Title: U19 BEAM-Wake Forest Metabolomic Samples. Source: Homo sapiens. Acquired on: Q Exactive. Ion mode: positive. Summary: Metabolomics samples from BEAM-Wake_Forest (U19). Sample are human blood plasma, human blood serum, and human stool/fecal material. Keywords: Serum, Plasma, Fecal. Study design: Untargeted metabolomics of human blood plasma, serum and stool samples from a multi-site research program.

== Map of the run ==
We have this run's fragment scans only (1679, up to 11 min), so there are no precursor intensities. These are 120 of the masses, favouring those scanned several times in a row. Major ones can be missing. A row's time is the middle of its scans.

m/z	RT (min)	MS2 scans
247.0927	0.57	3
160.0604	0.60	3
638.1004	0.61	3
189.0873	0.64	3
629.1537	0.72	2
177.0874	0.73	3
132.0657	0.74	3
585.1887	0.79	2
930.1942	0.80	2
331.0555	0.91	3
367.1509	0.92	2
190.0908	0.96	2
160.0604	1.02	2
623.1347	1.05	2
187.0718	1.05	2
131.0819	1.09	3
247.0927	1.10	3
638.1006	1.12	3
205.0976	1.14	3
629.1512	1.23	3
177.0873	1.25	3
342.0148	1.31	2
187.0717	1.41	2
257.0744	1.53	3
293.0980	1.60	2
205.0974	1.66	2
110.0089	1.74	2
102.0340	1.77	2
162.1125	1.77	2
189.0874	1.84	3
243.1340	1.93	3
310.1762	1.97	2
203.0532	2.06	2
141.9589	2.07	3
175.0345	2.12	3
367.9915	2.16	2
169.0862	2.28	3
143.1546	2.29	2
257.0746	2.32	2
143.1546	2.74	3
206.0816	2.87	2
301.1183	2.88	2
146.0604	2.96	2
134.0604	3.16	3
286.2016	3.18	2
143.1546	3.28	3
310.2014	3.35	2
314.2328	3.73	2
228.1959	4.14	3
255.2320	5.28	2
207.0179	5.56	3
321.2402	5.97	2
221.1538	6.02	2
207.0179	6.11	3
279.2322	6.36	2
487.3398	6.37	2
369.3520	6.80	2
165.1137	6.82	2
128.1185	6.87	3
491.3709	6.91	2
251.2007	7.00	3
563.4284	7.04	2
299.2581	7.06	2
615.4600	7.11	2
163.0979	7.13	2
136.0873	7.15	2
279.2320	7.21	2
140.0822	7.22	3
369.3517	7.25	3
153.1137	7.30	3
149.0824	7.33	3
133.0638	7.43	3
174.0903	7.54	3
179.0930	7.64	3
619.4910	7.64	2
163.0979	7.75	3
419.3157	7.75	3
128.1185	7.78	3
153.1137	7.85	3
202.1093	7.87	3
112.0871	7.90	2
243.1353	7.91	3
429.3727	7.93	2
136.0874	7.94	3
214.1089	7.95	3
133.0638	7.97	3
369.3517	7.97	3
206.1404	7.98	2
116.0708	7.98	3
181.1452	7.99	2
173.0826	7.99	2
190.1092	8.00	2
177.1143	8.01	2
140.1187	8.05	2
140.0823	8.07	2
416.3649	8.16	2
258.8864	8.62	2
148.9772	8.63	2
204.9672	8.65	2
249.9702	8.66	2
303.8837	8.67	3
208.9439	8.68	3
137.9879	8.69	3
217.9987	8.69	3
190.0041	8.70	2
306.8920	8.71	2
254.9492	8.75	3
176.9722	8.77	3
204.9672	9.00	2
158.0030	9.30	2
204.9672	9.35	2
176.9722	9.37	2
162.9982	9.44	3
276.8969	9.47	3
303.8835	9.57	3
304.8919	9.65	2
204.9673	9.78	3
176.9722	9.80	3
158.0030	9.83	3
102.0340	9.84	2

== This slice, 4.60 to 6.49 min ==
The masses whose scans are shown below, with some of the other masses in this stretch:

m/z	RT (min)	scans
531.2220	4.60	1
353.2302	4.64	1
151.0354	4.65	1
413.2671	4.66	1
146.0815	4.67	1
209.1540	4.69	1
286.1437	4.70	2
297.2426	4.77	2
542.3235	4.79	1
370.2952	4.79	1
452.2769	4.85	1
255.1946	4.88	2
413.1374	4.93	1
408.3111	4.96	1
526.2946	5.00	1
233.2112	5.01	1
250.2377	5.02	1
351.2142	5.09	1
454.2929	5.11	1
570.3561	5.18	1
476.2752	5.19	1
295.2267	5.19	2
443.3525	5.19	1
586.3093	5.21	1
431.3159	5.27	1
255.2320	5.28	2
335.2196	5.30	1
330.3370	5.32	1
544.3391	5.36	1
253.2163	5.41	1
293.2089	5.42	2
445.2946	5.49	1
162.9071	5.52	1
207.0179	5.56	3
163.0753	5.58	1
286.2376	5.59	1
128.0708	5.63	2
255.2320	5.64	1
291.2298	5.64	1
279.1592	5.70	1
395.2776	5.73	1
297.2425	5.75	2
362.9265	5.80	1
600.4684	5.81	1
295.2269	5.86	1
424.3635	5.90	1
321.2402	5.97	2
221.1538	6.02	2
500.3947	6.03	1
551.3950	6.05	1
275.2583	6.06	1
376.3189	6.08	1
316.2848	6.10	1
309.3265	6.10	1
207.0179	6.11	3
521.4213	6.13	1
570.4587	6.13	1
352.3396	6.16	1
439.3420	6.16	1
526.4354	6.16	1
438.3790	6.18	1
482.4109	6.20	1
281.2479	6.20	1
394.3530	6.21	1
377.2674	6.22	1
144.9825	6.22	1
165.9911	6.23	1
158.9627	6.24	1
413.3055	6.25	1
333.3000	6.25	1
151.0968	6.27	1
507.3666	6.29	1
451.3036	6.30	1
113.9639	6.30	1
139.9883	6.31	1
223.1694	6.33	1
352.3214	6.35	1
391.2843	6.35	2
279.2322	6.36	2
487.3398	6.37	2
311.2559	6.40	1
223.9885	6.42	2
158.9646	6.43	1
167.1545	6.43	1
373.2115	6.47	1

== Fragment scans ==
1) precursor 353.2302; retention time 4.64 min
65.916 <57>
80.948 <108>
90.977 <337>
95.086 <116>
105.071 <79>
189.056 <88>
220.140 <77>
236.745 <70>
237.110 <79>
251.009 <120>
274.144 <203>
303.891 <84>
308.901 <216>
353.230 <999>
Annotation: Ion formula probably C18H34NaO5+. A better scan would help confirm this.

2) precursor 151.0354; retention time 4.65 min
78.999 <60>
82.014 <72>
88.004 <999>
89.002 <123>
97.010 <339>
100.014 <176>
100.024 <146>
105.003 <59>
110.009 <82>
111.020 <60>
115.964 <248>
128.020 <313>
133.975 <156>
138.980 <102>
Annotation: Likely magnesium adduct ion: MgC5H7N2O2+. A better scan would help confirm this. Estimated probability 0.77.

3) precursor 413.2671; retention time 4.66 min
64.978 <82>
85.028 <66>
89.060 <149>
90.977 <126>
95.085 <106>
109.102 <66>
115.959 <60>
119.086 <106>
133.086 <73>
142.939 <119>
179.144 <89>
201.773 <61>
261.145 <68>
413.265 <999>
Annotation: C24H38NaO4+; most likely C24H38O4 as [M+Na]+. No structure assigned. A better scan would help confirm this. Estimated probability 0.88.
Peaks:
- 85.028 C4H5O2+
- 95.085 C7H11+
- 109.102 C8H13+
- 119.086 C9H11+
- 179.144 C12H19O+
- 413.265 C24H38NaO4+ (precursor)
Candidates for C24H38O4 [M+Na]+, with the chance of each:
- 12-Ketolithocholic acid, CC(CCC(=O)O)C1CCC2C3CCC4CC(O)CCC4(C)C3CC(=O)C12C, p=0.07
- 7alpha-hydroxy-3-oxo-5beta-cholan-24-oate, CC(CCC(=O)O)C1CCC2C3C(O)CC4CC(=O)CCC4(C)C3CCC12C, p=0.06
- CC(CCC(=O)O)C1CCC2C3CC(=O)C4CC(O)CCC4(C)C3CCC12C, p=0.06
- something else, p=0.81

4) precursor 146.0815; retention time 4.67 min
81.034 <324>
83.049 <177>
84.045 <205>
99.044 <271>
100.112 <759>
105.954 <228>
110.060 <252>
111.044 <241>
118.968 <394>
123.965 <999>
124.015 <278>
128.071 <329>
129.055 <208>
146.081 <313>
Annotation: Ion formula probably C6H12NO3+. This ion alone may not settle the call.

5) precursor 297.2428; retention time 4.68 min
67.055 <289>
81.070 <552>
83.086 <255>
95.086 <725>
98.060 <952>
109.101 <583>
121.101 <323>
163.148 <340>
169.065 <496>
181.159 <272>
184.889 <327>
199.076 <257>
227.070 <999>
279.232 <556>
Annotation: Ion formula C18H33O3+; adduct and structure open. Estimated probability 0.99.
Peaks:
- 67.055 C5H7+
- 81.070 C6H9+
- 83.086 C6H11+
- 95.086 C7H11+
- 109.101 C8H13+ (loss of C10H20O3)
- 121.101 C9H13+ (loss of C9H20O3)
- 163.148 C12H19+ (loss of C6H14O3)
- 181.159 C12H21O+ (loss of C6H12O2)
- 279.232 C18H31O2+ (loss of H2O)

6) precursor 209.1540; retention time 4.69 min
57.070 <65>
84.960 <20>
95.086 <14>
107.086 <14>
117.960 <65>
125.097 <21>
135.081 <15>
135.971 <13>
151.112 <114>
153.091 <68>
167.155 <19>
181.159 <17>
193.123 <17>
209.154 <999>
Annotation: C13H21O2+; most likely C13H20O2 as [M+H]+. No structure assigned. Estimated probability 0.84.
Peaks:
- 57.070 C4H9+ (loss of C9H12O2)
- 95.086 C7H11+ (loss of C6H10O2)
- 107.086 C8H11+ (loss of C5H10O2)
- 125.097 C8H13O+ (loss of C5H8O)
- 135.081 C9H11O+ (loss of C4H10O)
- 151.112 C10H15O+ (loss of C3H6O)
- 153.091 C9H13O2+ (loss of C4H8)
- 181.159 C12H21O+ (loss of CO)
- 193.123 C12H17O2+ (loss of CH4)
- 209.154 C13H21O2+ (precursor)

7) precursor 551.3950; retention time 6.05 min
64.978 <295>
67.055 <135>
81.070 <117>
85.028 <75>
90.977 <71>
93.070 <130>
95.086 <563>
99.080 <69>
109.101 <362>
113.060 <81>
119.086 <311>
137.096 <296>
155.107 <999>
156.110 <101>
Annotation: Tentative formulas, best first: C32H55O7+, score 0.69. If C32H55O7+: fragment formulas: 155.107 C9H15O2+, 137.096 C9H13O+, 119.086 C9H11+, 113.060 C6H9O2+, 109.101 C8H13+, 99.080 C6H11O+, 95.086 C7H11+, 93.070 C7H9+, 85.028 C4H5O2+, 81.070 C6H9+, 67.055 C5H7+. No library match.

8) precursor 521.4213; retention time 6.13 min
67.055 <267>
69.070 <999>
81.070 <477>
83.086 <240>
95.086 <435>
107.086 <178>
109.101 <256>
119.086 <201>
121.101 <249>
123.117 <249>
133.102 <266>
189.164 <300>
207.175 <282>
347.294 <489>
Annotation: C32H57O5+; most likely C32H56O5 as [M+H]+. No structure assigned. Estimated probability 0.70.
Peaks:
- 67.055 C5H7+
- 69.070 C5H9+
- 81.070 C6H9+
- 83.086 C6H11+
- 95.086 C7H11+
- 107.086 C8H11+
- 109.101 C8H13+
- 119.086 C9H11+
- 121.101 C9H13+
- 123.117 C9H15+
- 133.102 C10H13+
- 189.164 C14H21+
- 207.175 C14H23O+
- 347.294 C23H39O2+ (loss of C9H18O3)

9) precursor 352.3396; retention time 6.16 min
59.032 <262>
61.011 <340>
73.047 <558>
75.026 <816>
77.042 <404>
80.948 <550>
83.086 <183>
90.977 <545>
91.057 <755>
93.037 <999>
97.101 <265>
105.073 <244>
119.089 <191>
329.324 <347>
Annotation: Small ions: 97.101 C7H13+, 83.086 C6H11+. Formula: undetermined. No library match.

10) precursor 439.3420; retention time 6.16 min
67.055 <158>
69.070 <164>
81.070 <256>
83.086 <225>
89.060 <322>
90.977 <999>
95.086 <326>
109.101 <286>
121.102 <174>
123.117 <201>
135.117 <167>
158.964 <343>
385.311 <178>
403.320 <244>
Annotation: Neutral losses: 2 H2O to 403.320, 3 H2O to 385.311. Small ions: 135.117 C10H15+, 123.117 C9H15+, 121.102 C9H13+, 109.101 C8H13+, 95.086 C7H11+, 89.060 C4H9O2+, 83.086 C6H11+, 81.070 C6H9+, 69.070 C5H9+, 67.055 C5H7+. Possible markers: 89.060 (polyethylene glycol unit). Formula: undetermined. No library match.

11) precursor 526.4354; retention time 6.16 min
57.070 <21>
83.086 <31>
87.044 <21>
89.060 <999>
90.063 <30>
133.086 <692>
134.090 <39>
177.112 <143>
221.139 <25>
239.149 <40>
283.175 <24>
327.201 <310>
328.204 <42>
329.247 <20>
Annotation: Small ions: 133.086 C6H13O3+, 89.060 C4H9O2+. Possible markers: 133.086 (polyethylene glycol unit), 89.060 (polyethylene glycol unit). Formula: undetermined. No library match.

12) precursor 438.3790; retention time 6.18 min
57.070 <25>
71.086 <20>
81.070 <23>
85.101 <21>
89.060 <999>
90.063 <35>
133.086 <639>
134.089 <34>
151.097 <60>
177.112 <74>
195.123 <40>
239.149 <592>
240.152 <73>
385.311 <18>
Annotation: C23H52NO6+; most likely C23H48O6 as [M+NH4]+. No structure assigned. Estimated probability 0.88. Likely class: Organooxygen compounds.
Peaks:
- 151.097 C6H15O4+
- 239.149 C10H23O6+ (loss of C13H29N)
Candidates for C23H48O6 [M+NH4]+, with the chance of each:
- 2-[2-[2-[2-(2-tridecoxyethoxy)ethoxy]ethoxy]ethoxy]ethanol, CCCCCCCCCCCCCOCCOCCOCCOCCOCCO, p=0.20
- CCCCCCCCCCCC(C)OCCOCCOCCOCCOCCO (in silico), p=0.11
- something else, p=0.69

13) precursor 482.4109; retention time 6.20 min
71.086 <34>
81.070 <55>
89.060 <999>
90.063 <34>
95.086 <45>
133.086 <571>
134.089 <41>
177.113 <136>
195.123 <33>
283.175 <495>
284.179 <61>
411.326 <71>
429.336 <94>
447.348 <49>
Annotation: Small ions: 133.086 C6H13O3+, 89.060 C4H9O2+, 81.070 C6H9+. Possible markers: 133.086 (polyethylene glycol unit), 89.060 (polyethylene glycol unit). Formula: undetermined. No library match.

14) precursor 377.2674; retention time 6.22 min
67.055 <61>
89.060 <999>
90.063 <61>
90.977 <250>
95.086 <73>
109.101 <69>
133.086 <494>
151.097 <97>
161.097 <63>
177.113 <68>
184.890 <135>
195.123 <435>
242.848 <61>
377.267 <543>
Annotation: Ion formula probably C21H38NaO4+. This ion alone may not settle the call. Estimated probability 0.66.
Peaks:
- 67.055 C5H7+
- 95.086 C7H11+
- 109.101 C8H13+
- 151.097 C6H15O4+
- 161.097 C11H13O+
- 377.267 C21H38NaO4+ (precursor)

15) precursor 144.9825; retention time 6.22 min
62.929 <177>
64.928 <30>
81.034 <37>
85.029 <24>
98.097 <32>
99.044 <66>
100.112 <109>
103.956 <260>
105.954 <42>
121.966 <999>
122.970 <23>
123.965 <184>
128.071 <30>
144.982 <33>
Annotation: Likely inorganic or metal-containing ion. Estimated probability 0.80.

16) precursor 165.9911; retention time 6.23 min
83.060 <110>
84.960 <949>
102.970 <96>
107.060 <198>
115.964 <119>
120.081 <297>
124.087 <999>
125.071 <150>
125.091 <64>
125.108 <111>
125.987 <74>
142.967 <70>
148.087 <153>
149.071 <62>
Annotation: Formula: undetermined. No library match.

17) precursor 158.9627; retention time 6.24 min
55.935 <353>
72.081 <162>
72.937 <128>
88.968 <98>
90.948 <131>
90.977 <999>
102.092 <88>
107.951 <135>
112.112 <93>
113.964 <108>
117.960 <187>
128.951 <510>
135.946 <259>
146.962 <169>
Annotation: Likely salt cluster ion. Estimated probability 0.80.

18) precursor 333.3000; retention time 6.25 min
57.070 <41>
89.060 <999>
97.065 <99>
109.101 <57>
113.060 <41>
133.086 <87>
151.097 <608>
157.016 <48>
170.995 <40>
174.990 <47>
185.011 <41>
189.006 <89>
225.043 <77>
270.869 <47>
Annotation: Tentatively 2-[2-(2-tridecoxyethoxy)ethoxy]ethanol, CCCCCCCCCCCCCOCCOCCOCCO or a related isomer (C19H40O4, [M+H]+). Estimated probability 0.62.
Peaks:
- 57.070 C4H9+
- 97.065 C6H9O+
- 109.101 C8H13+
- 113.060 C6H9O2+
- 151.097 C6H15O4+ (loss of C13H26)

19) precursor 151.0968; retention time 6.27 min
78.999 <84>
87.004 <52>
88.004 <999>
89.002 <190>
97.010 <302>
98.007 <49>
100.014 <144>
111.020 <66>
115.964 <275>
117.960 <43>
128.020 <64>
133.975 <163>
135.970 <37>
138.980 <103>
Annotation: Ion formula probably C6H15O4+. May be an in-source fragment. Some main peaks are unassigned, so the spectrum may be mixed.

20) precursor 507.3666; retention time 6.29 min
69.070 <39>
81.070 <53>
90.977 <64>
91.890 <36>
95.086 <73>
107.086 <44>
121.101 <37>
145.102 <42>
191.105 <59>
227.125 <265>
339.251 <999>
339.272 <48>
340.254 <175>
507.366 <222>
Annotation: Small ions: 95.086 C7H11+, 81.070 C6H9+. Formula: undetermined. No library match.

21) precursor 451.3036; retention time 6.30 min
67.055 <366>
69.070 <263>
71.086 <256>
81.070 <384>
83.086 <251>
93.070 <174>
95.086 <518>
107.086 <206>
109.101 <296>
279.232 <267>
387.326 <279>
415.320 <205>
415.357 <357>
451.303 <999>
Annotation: Ion formula probably C24H44NaO6+. A better scan would help confirm this. Estimated probability 0.74.
Peaks:
- 67.055 C5H7+
- 69.070 C5H9+
- 71.086 C5H11+
- 81.070 C6H9+
- 83.086 C6H11+
- 93.070 C7H9+
- 95.086 C7H11+
- 107.086 C8H11+
- 109.101 C8H13+
- 279.232 C18H31O2+ (loss of C6H13NaO4)
- 451.303 C24H44NaO6+ (precursor)

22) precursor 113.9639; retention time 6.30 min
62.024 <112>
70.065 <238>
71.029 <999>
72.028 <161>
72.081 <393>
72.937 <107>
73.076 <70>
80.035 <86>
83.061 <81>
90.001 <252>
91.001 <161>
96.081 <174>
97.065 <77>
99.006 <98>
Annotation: Formula: undetermined. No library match.

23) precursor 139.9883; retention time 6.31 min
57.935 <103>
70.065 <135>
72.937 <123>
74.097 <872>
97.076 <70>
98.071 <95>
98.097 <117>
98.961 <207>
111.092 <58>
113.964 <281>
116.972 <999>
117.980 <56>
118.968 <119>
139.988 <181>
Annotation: Likely inorganic or metal-containing ion. A better scan would help confirm this. Estimated probability 0.78.

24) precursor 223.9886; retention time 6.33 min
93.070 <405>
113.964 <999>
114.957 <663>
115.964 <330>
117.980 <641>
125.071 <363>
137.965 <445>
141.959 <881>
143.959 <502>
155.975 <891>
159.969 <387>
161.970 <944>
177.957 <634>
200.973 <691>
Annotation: Likely inorganic or metal-containing ion. Estimated probability 0.80.

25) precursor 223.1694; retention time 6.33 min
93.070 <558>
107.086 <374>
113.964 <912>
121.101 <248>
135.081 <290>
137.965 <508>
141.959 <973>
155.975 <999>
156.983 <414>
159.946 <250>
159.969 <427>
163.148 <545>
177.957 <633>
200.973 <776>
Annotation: Ion formula probably C14H23O2+. Some main peaks are unassigned, so the spectrum may be mixed.

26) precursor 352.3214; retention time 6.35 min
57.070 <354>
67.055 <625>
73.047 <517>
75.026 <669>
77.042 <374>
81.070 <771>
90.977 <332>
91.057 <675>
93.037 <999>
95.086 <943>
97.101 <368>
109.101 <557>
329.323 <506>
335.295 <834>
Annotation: C22H42NO2+; most likely C22H38O2 as [M+NH4]+. No structure assigned. Estimated probability 0.78.
Peaks:
- 57.070 C4H9+
- 67.055 C5H7+
- 81.070 C6H9+
- 95.086 C7H11+
- 97.101 C7H13+
- 109.101 C8H13+
- 335.295 C22H39O2+ (loss of NH3)

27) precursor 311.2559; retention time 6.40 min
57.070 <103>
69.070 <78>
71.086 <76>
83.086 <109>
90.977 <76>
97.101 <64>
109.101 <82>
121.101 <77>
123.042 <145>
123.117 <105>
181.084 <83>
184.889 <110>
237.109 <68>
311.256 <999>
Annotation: C17H36NaO3+; most likely C17H36O3 as [M+Na]+. No structure assigned. This ion alone may not settle the call. Estimated probability 0.89.
Peaks:
- 57.070 C4H9+
- 69.070 C5H9+
- 71.086 C5H11+
- 83.086 C6H11+
- 97.101 C7H13+
- 109.101 C8H13+
- 121.101 C9H13+
- 123.117 C9H15+
- 311.256 C17H36NaO3+ (precursor)

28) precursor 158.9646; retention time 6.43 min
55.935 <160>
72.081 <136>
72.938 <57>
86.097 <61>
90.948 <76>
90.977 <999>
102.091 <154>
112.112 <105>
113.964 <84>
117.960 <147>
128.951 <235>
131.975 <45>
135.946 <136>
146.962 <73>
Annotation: Likely salt cluster ion. Estimated probability 0.80.

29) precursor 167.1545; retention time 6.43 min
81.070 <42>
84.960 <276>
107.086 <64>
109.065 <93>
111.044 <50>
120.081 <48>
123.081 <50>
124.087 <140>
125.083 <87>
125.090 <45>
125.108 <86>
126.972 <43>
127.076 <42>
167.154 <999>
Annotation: Ion formula probably C10H19N2+. The call may need more than this one scan.

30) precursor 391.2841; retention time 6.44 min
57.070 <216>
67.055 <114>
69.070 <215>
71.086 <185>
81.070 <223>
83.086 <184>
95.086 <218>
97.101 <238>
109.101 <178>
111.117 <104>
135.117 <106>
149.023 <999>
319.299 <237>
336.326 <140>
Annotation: C24H39O4+; most likely C24H38O4 as [M+H]+. No structure assigned. Estimated probability 0.85.
Peaks:
- 57.070 C4H9+
- 67.055 C5H7+
- 69.070 C5H9+
- 71.086 C5H11+
- 81.070 C6H9+
- 83.086 C6H11+
- 95.086 C7H11+
- 97.101 C7H13+
- 109.101 C8H13+
- 111.117 C8H15+
- 135.117 C10H15+
- 149.023 C8H5O3+
- 319.299 C22H39O+ (loss of C2O3)

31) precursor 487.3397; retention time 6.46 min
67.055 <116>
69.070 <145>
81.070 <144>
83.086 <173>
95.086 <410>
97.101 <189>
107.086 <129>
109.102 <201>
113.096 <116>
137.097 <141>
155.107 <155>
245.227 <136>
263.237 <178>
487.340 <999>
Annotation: Ion formula probably C28H48NaO5+. Estimated probability 0.53.
Peaks:
- 67.055 C5H7+
- 69.070 C5H9+
- 81.070 C6H9+
- 83.086 C6H11+
- 95.086 C7H11+
- 97.101 C7H13+
- 107.086 C8H11+
- 109.102 C8H13+
- 113.096 C7H13O+
- 137.097 C9H13O+
- 155.107 C9H15O2+
- 245.227 C18H29+
- 263.237 C18H31O+
- 487.340 C28H48NaO5+ (precursor)

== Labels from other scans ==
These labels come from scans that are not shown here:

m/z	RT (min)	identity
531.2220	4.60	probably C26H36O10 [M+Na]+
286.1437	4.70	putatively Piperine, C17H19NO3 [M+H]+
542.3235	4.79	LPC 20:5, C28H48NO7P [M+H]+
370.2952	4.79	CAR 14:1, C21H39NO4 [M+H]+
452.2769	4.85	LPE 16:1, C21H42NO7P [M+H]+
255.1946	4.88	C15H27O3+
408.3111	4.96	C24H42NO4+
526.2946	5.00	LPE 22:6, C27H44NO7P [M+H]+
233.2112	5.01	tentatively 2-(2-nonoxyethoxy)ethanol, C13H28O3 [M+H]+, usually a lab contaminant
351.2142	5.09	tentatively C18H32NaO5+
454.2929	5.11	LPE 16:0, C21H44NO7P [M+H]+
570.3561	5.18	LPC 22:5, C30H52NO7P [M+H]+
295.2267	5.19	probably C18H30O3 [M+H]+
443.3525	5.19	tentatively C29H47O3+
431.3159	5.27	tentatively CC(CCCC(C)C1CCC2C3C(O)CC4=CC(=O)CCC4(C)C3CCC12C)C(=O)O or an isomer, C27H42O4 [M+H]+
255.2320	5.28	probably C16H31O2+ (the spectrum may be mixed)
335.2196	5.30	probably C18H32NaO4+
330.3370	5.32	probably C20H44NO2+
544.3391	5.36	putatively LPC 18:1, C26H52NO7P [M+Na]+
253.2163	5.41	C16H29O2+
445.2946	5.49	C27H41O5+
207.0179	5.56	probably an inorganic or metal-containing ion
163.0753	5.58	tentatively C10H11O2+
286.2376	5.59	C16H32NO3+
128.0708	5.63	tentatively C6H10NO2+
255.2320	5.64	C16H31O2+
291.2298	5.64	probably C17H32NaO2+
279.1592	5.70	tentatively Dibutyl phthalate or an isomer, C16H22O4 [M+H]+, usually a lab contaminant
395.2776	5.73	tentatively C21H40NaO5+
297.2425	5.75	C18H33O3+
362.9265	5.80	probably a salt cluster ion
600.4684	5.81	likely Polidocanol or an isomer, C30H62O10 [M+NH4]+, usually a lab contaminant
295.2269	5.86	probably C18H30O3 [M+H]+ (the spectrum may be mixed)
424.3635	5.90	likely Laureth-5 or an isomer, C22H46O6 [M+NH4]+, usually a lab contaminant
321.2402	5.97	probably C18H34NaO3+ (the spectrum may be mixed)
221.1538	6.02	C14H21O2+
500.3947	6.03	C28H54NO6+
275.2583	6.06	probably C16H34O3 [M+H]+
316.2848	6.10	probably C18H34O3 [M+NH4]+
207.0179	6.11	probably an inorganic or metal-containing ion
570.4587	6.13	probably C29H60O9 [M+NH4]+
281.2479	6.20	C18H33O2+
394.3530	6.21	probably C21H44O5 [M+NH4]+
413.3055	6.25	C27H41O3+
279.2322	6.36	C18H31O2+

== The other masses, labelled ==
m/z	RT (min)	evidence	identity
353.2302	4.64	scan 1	tentatively C18H34NaO5+
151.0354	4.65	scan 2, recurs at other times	probably a magnesium adduct ion (perhaps background, or a peak's tail)
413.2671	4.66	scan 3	probably C24H38O4 [M+Na]+
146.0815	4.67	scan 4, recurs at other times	tentatively C6H12NO3+ (perhaps background, or a peak's tail)
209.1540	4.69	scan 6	probably C13H20O2 [M+H]+
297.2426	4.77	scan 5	C18H33O3+
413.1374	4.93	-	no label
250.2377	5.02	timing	probably [M+NH4]+ of the molecule that gives 233.2112 (tentatively 2-(2-nonoxyethoxy)ethanol), usually a lab contaminant
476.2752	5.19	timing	probably [M+Na]+ of the molecule that gives 454.2929 (LPE 16:0)
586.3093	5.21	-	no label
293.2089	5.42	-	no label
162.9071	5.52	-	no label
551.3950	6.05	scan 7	no label
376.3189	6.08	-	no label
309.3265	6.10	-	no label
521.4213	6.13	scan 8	probably C32H56O5 [M+H]+
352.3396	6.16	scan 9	no label
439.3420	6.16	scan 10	no label
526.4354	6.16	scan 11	no label
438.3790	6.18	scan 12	probably C23H48O6 [M+NH4]+
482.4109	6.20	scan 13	no label
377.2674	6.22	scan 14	tentatively C21H38NaO4+
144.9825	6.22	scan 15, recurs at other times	probably an inorganic or metal-containing ion (perhaps background, or a peak's tail)
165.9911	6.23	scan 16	no label
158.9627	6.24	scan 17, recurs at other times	probably a salt cluster ion (perhaps background, or a peak's tail)
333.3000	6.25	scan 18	tentatively 2-[2-(2-tridecoxyethoxy)ethoxy]ethanol or an isomer, C19H40O4 [M+H]+, usually a lab contaminant
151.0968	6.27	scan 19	tentatively C6H15O4+ (the spectrum may be mixed)
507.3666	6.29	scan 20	no label
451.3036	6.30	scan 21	tentatively C24H44NaO6+
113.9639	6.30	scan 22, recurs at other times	no label (perhaps background, or a peak's tail)
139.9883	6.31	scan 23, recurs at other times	probably an inorganic or metal-containing ion (perhaps background, or a peak's tail)
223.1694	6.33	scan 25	tentatively C14H23O2+ (the spectrum may be mixed)
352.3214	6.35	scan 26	probably C22H38O2 [M+NH4]+
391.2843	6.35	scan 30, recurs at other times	probably C24H38O4 [M+H]+ (perhaps background, or a peak's tail)
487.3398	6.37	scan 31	tentatively C28H48NaO5+
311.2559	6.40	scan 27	probably C17H36O3 [M+Na]+
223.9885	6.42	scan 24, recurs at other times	probably an inorganic or metal-containing ion (perhaps background, or a peak's tail)
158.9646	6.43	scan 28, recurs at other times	probably a salt cluster ion (perhaps background, or a peak's tail)
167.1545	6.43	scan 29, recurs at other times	tentatively C10H19N2+ (perhaps background, or a peak's tail)
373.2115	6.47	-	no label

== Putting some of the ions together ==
- At 5.01 min, 2 masses probably come from one molecule, tentatively 2-(2-nonoxyethoxy)ethanol (C13H28O3), usually a lab contaminant: 233.2112 [M+H]+ and 250.2377 [M+NH4]+.
- At 5.11 min, 2 masses probably come from one molecule, LPE 16:0 (C21H44NO7P): 454.2929 [M+H]+ and 476.2752 [M+Na]+.